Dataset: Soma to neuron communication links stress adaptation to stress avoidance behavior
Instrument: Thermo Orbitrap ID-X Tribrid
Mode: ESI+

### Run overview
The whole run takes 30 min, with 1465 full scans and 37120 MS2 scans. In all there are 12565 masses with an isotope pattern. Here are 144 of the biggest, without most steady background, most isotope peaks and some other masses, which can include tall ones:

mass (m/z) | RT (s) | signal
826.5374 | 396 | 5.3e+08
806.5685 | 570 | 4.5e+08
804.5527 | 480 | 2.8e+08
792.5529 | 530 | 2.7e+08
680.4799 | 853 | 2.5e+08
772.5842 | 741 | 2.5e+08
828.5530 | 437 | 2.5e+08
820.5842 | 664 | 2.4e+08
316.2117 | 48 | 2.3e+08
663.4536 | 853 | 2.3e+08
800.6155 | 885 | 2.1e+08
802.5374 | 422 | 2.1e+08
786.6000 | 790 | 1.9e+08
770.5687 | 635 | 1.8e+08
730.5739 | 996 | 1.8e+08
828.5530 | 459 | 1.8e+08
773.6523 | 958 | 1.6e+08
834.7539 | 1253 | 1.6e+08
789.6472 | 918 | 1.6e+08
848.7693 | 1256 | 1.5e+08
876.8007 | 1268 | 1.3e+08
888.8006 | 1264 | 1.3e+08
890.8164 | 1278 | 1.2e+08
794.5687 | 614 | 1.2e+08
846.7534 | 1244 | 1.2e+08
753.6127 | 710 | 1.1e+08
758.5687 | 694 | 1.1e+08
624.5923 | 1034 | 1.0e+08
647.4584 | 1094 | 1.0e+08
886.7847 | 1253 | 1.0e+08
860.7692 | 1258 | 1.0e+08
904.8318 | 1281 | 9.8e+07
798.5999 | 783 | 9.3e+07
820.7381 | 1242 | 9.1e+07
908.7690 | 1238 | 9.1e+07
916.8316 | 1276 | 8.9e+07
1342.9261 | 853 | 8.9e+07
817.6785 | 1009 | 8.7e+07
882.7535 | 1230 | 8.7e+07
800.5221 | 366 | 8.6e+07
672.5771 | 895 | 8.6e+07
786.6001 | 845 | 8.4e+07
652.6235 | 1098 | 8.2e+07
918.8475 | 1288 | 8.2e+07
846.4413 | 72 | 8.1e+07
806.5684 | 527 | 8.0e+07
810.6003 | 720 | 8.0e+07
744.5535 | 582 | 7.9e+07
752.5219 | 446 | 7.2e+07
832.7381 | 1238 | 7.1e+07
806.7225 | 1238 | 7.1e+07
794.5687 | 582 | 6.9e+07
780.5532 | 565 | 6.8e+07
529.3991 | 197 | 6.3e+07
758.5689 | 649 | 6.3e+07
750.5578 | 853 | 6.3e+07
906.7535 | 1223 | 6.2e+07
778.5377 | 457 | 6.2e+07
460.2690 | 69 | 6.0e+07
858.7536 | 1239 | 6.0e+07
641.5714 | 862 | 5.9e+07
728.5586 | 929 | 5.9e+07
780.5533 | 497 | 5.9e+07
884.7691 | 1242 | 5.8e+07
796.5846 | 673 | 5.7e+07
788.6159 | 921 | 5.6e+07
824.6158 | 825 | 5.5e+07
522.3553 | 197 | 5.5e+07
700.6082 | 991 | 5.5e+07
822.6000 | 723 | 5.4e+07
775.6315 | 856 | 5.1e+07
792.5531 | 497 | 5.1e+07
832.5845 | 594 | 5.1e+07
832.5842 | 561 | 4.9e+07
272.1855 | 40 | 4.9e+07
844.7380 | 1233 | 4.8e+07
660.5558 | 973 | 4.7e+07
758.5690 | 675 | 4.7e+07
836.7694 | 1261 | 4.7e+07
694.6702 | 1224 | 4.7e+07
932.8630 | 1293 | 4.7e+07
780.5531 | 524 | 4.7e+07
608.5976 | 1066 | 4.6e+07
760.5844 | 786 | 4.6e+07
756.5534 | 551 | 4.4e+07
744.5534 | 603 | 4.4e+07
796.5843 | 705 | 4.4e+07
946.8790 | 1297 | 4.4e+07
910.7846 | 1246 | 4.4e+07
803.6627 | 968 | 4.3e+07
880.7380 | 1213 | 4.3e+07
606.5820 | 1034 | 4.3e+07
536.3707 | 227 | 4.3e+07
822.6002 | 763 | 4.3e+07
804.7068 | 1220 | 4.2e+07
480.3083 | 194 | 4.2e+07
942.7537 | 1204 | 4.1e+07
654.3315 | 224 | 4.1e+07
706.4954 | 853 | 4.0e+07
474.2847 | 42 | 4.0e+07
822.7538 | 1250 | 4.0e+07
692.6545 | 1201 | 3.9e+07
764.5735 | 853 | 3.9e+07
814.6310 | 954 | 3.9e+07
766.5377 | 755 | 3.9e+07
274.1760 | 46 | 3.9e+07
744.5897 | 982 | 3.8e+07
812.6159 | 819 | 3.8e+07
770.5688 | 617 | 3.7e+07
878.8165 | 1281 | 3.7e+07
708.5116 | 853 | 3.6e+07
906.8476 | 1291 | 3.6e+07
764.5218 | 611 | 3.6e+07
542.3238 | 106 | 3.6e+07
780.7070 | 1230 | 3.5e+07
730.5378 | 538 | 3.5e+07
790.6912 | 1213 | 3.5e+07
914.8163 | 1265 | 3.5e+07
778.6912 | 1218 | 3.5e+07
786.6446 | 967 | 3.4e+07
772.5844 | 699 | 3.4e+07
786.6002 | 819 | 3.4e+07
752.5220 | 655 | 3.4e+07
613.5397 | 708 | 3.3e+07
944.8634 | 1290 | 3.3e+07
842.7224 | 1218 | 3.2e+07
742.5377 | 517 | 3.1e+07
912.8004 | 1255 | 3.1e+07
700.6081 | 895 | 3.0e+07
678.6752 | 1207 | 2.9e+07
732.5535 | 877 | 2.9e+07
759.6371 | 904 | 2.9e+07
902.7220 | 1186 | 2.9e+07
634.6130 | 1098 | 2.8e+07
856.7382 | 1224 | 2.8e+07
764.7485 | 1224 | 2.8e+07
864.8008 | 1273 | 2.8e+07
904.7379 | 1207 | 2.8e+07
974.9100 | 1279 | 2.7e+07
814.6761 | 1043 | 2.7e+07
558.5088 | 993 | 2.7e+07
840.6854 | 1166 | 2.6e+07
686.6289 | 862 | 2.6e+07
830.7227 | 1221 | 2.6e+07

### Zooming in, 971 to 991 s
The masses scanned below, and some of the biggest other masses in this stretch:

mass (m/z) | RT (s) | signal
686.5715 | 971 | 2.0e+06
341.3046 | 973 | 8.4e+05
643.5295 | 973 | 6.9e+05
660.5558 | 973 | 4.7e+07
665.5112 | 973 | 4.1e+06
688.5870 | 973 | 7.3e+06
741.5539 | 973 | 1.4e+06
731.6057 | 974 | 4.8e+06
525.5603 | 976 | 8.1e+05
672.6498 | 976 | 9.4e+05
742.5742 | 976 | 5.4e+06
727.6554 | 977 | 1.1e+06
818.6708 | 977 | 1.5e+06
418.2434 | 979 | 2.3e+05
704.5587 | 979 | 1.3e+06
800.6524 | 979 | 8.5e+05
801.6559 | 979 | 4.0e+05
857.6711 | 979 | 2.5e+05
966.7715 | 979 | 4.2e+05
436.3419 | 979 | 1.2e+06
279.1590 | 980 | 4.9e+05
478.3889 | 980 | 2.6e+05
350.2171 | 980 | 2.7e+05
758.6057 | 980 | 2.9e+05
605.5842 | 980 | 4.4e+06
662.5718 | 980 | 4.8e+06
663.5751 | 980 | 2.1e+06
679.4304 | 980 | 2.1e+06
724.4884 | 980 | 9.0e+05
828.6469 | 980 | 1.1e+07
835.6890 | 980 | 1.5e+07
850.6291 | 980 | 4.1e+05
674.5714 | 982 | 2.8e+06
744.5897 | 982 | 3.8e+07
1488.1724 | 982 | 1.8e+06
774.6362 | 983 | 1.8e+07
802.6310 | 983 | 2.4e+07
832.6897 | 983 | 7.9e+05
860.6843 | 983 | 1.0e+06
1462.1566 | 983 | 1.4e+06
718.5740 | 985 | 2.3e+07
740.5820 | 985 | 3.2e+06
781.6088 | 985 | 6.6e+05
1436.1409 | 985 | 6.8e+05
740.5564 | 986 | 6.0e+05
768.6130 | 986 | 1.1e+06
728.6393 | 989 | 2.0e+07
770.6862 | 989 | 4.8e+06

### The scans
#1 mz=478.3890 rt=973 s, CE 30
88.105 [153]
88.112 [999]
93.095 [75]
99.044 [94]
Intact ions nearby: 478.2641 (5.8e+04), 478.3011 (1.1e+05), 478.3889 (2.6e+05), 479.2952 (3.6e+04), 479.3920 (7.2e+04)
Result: Ion formula C29H52NO4+; adduct and structure open. Likely class: Steroids and steroid derivatives.
Annotated peaks: m/z 99.044 C5H7O2+ | m/z 88.112 C5H14N+

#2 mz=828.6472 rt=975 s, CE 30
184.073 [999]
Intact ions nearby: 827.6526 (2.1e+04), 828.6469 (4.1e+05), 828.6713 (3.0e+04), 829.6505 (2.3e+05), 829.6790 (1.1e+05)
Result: Ion formula probably C47H91NO8P+.
Annotated peaks: m/z 184.073 C5H15NO4P+

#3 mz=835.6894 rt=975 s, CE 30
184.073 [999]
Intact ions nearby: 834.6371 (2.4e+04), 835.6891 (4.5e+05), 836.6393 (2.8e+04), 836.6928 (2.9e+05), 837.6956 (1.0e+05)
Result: Ion formula C46H96N2O8P+; adduct and structure open. Likely class: Glycerophospholipids.
Annotated peaks: m/z 184.073 C5H15NO4P+

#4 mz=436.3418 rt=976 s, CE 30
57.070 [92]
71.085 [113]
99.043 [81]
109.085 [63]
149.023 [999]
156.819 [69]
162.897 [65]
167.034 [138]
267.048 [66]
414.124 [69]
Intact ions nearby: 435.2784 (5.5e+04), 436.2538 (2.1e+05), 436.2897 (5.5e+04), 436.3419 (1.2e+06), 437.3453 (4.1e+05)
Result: Ion C26H46NO4+, likely [M+NH4]+ of C26H42O4; structure open. Likely class: Benzene and substituted derivatives.
Ranked candidates for C26H42O4 [M+NH4]+: 0.11 Dinonyl phthalate, CCCCCCCCCOC(=O)c1ccccc1C(=O)OCCCCCCCCC | 0.05 Octyl decyl phthalate, CCCCCCCCCCOC(=O)c1ccccc1C(=O)OCCCCCCCC | 0.04 1-O-heptyl 2-O-undecyl benzene-1,2-dicarboxylate, CCCCCCCCCCCOC(=O)c1ccccc1C(=O)OCCCCCCC | 0.03 bis(2-ethylheptyl) benzene-1,2-dicarboxylate, CCCCCC(CC)COC(=O)c1ccccc1C(=O)OCC(CC)CCCCC | 0.77 something else
Annotated peaks: m/z 167.034 C8H7O4+ | m/z 149.023 C8H5O3+ | m/z 99.043 C5H7O2+ | m/z 71.085 C5H11+ | m/z 57.070 C4H9+

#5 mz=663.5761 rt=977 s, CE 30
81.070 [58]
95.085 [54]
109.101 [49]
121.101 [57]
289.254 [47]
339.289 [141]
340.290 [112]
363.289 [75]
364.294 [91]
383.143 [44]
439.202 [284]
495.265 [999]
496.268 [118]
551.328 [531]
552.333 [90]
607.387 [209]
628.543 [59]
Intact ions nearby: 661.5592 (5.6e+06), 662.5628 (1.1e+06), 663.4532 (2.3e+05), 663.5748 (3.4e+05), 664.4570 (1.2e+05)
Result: Ion formula C41H76NO5+; adduct and structure open. What was isolated is the M+1 isotope of that ion. The spectrum may be mixed.

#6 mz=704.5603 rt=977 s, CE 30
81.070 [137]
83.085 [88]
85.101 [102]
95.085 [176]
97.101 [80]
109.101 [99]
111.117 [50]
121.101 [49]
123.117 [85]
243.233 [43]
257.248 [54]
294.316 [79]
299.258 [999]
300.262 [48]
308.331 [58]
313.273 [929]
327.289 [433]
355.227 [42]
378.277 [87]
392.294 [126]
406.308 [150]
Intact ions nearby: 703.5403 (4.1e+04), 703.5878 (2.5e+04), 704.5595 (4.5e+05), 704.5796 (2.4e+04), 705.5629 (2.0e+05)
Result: Tentatively the lipid PE O-34:1 (C39H78NO7P, [M+H]+).
Annotated peaks: m/z 406.308 C21H45NO4P+ | m/z 378.277 C19H41NO4P+ | m/z 327.289 C20H39O3+ | m/z 313.273 C19H37O3+ | m/z 308.331 C21H42N+ | m/z 299.258 C18H35O3+ | m/z 294.316 C20H40N+ | m/z 123.117 C9H15+ | m/z 121.101 C9H13+ | m/z 111.117 C8H15+ | m/z 109.101 C8H13+ | m/z 97.101 C7H13+ | m/z 95.085 C7H11+ | m/z 85.101 C6H13+ | m/z 83.085 C6H11+ | m/z 81.070 C6H9+

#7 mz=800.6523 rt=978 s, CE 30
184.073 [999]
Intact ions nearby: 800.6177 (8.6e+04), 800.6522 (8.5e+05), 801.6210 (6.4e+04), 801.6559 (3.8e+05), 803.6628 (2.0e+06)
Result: Ion C46H91NO7P+, likely [M+H]+ of C46H90NO7P; structure open. Likely class: Glycerophospholipids.
Annotated peaks: m/z 184.073 C5H15NO4P+

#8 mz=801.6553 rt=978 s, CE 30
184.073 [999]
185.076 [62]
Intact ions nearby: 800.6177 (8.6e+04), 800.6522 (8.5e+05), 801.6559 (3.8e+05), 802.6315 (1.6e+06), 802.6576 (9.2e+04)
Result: Probably PC O-38:2, C46H90NO7P, as [M+H]+. What was isolated is the M+1 isotope of that ion.

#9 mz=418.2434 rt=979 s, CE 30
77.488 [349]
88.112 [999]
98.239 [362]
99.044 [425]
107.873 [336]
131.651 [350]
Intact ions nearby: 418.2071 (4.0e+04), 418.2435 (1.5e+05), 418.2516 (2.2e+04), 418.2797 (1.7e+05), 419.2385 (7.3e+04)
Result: Ion formula probably C20H36NO8+. The spectrum may be mixed.
Annotated peaks: m/z 99.044 C5H7O2+ | m/z 88.112 C5H14N+

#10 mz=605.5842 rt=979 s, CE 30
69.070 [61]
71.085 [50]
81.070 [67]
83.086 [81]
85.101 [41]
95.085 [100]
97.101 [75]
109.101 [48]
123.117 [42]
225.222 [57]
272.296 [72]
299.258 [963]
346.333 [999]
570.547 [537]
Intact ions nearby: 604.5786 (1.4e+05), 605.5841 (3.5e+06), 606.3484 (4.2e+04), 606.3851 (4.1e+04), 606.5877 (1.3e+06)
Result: Precursor loses H2O + NH3 to 570.547. By mass alone: 97.101 C7H13+, 95.085 C7H11+, 83.086 C6H11+, 81.070 C6H9+, 71.085 C5H11+, 69.070 C5H9+.

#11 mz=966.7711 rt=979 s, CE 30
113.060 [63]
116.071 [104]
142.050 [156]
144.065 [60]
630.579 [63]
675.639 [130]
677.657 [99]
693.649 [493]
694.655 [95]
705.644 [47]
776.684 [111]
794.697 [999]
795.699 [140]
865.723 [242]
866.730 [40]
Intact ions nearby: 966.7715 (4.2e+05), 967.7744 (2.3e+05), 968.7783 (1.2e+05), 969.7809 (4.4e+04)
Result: By mass alone: 144.065 C6H10NO3+, 142.050 C6H8NO3+, 116.071 C5H10NO2+, 113.060 C6H9O2+.

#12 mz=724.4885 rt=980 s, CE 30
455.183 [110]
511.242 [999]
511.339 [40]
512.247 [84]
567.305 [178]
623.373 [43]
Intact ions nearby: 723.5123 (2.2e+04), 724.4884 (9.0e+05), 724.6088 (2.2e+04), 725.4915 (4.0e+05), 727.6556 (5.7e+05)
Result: Formula candidates: C38H72NNaO8P+ 0.21.

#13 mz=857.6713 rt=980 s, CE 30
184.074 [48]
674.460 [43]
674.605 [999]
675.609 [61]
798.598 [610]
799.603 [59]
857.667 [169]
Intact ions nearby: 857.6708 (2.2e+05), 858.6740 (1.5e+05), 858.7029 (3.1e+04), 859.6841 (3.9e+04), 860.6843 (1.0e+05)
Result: Ion C46H95N2NaO8P+, likely [M+Na]+ of C46H95N2O8P; structure open.
Annotated peaks: m/z 857.667 C46H95N2NaO8P+ (precursor) | m/z 798.598 C43H86NNaO8P+ loss of C3H9N | m/z 184.074 C5H15NO4P+

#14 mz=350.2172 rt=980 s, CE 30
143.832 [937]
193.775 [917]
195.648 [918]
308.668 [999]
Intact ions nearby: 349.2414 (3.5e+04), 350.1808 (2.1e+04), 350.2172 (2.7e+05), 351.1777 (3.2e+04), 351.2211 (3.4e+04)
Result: Ion formula probably C16H32NO7+. A better scan would help confirm this. Some main peaks are unassigned, so the spectrum may be mixed.

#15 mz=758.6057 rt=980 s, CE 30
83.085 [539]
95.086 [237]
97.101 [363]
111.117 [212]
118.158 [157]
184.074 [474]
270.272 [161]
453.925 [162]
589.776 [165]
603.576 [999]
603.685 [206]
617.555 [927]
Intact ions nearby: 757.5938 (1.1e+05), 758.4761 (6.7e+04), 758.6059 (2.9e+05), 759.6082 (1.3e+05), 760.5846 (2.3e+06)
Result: By mass alone: 111.117 C8H15+, 97.101 C7H13+, 83.085 C6H11+.

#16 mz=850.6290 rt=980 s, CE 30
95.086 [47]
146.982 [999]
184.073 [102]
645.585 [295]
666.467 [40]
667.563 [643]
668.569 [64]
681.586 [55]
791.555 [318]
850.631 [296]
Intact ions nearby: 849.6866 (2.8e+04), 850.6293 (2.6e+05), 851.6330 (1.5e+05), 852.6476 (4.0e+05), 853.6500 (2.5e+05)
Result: Ion formula probably C47H90NNaO8P+.
Annotated peaks: m/z 850.631 C47H90NNaO8P+ (precursor) | m/z 791.555 C44H81NaO8P+ loss of C3H9N | m/z 645.585 C45H75NO+• | m/z 146.982 C2H5NaO4P+ | m/z 95.086 C7H11+

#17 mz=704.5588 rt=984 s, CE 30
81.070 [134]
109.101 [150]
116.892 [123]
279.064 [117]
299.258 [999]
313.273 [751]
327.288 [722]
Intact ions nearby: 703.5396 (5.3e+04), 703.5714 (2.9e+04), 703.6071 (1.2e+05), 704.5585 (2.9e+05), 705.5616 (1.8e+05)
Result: Ion formula C39H79NO7P+; adduct and structure open. Likely class: Glycerophospholipids.
Annotated peaks: m/z 327.288 C20H39O3+ | m/z 313.273 C19H37O3+ | m/z 299.258 C18H35O3+ | m/z 109.101 C8H13+ | m/z 81.070 C6H9+

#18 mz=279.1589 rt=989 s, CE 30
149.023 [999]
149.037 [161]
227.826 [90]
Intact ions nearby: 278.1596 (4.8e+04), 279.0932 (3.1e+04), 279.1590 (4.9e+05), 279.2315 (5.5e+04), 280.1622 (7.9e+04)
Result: Ion formula C16H23O4+; adduct and structure open. Likely class: Benzene and substituted derivatives.
Ranked candidates for C16H22O4 [M+H]+: 0.34 Dibutyl phthalate, CCCCOC(=O)c1ccccc1C(=O)OCCCC | 0.04 Octyl hydrogen phthalate, CCCCCCCCOC(=O)c1ccccc1C(=O)O | 0.03 Diisobutyl phthalate, CC(C)COC(=O)c1ccccc1C(=O)OCC(C)C | 0.59 something else
Annotated peaks: m/z 149.023 C8H5O3+

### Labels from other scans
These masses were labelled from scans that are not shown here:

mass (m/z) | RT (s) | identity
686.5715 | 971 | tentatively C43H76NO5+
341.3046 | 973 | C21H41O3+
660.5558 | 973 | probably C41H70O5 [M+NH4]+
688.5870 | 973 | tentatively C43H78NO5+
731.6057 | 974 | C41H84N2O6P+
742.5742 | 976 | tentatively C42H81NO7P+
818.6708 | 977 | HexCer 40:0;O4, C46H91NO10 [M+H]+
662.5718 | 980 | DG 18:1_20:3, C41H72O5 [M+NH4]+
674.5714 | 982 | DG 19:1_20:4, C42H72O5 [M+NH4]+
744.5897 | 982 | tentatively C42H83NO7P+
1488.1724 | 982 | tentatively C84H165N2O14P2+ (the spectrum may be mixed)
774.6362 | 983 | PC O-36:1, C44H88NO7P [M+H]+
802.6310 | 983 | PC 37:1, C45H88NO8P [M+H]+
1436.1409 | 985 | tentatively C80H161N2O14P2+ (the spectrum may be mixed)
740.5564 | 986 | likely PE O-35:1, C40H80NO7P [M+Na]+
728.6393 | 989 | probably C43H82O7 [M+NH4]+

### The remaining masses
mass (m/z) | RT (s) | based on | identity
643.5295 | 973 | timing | probably [M+H]+ of the molecule that gives 660.5558 (C41H70O5)
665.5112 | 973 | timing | probably [M+Na]+ of the molecule that gives 660.5558 (C41H70O5)
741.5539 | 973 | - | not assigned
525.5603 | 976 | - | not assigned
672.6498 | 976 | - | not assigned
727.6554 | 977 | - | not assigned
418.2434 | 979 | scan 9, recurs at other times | tentatively C20H36NO8+ (the spectrum may be mixed) (perhaps background, or a peak's tail)
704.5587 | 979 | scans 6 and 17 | tentatively PE O-34:1, C39H78NO7P [M+H]+
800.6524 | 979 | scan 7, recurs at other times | probably C46H90NO7P [M+H]+ (perhaps background, or a peak's tail)
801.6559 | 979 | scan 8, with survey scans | probably an isotope peak of 800.6524
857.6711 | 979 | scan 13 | probably C46H95N2O8P [M+Na]+
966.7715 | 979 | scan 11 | not assigned
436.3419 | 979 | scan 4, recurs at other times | probably C26H42O4 [M+NH4]+ (perhaps background, or a peak's tail)
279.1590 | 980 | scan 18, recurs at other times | C16H23O4+ (perhaps background, or a peak's tail)
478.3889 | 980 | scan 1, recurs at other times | C29H52NO4+ (perhaps background, or a peak's tail)
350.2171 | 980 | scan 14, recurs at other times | tentatively C16H32NO7+ (the spectrum may be mixed) (perhaps background, or a peak's tail)
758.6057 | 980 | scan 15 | not assigned
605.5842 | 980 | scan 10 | not assigned
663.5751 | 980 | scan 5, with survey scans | probably an isotope peak of 662.5718
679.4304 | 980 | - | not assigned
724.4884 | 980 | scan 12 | not assigned
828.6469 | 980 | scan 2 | tentatively C47H91NO8P+
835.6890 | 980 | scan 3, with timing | probably [M+H]+ of the molecule that gives 857.6711 (C46H95N2O8P)
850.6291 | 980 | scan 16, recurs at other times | tentatively C47H90NNaO8P+ (perhaps background, or a peak's tail)
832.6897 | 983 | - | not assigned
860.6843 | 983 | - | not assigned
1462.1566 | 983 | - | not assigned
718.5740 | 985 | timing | probably [M+H]+ of the molecule that gives 740.5564 (likely PE O-35:1)
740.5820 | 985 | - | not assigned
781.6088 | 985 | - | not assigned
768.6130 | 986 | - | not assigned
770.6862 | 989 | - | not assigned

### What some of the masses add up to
- At 973 s, 3 masses probably come from one molecule, C41H70O5: 660.5558 [M+NH4]+, 643.5295 [M+H]+ and 665.5112 [M+Na]+.
- At 979 s, 2 masses probably come from one molecule, C46H95N2O8P: 857.6711 [M+Na]+ and 835.6890 [M+H]+.
- At 986 s, 2 masses probably come from one molecule, likely PE O-35:1 (C40H80NO7P): 740.5564 [M+Na]+ and 718.5740 [M+H]+.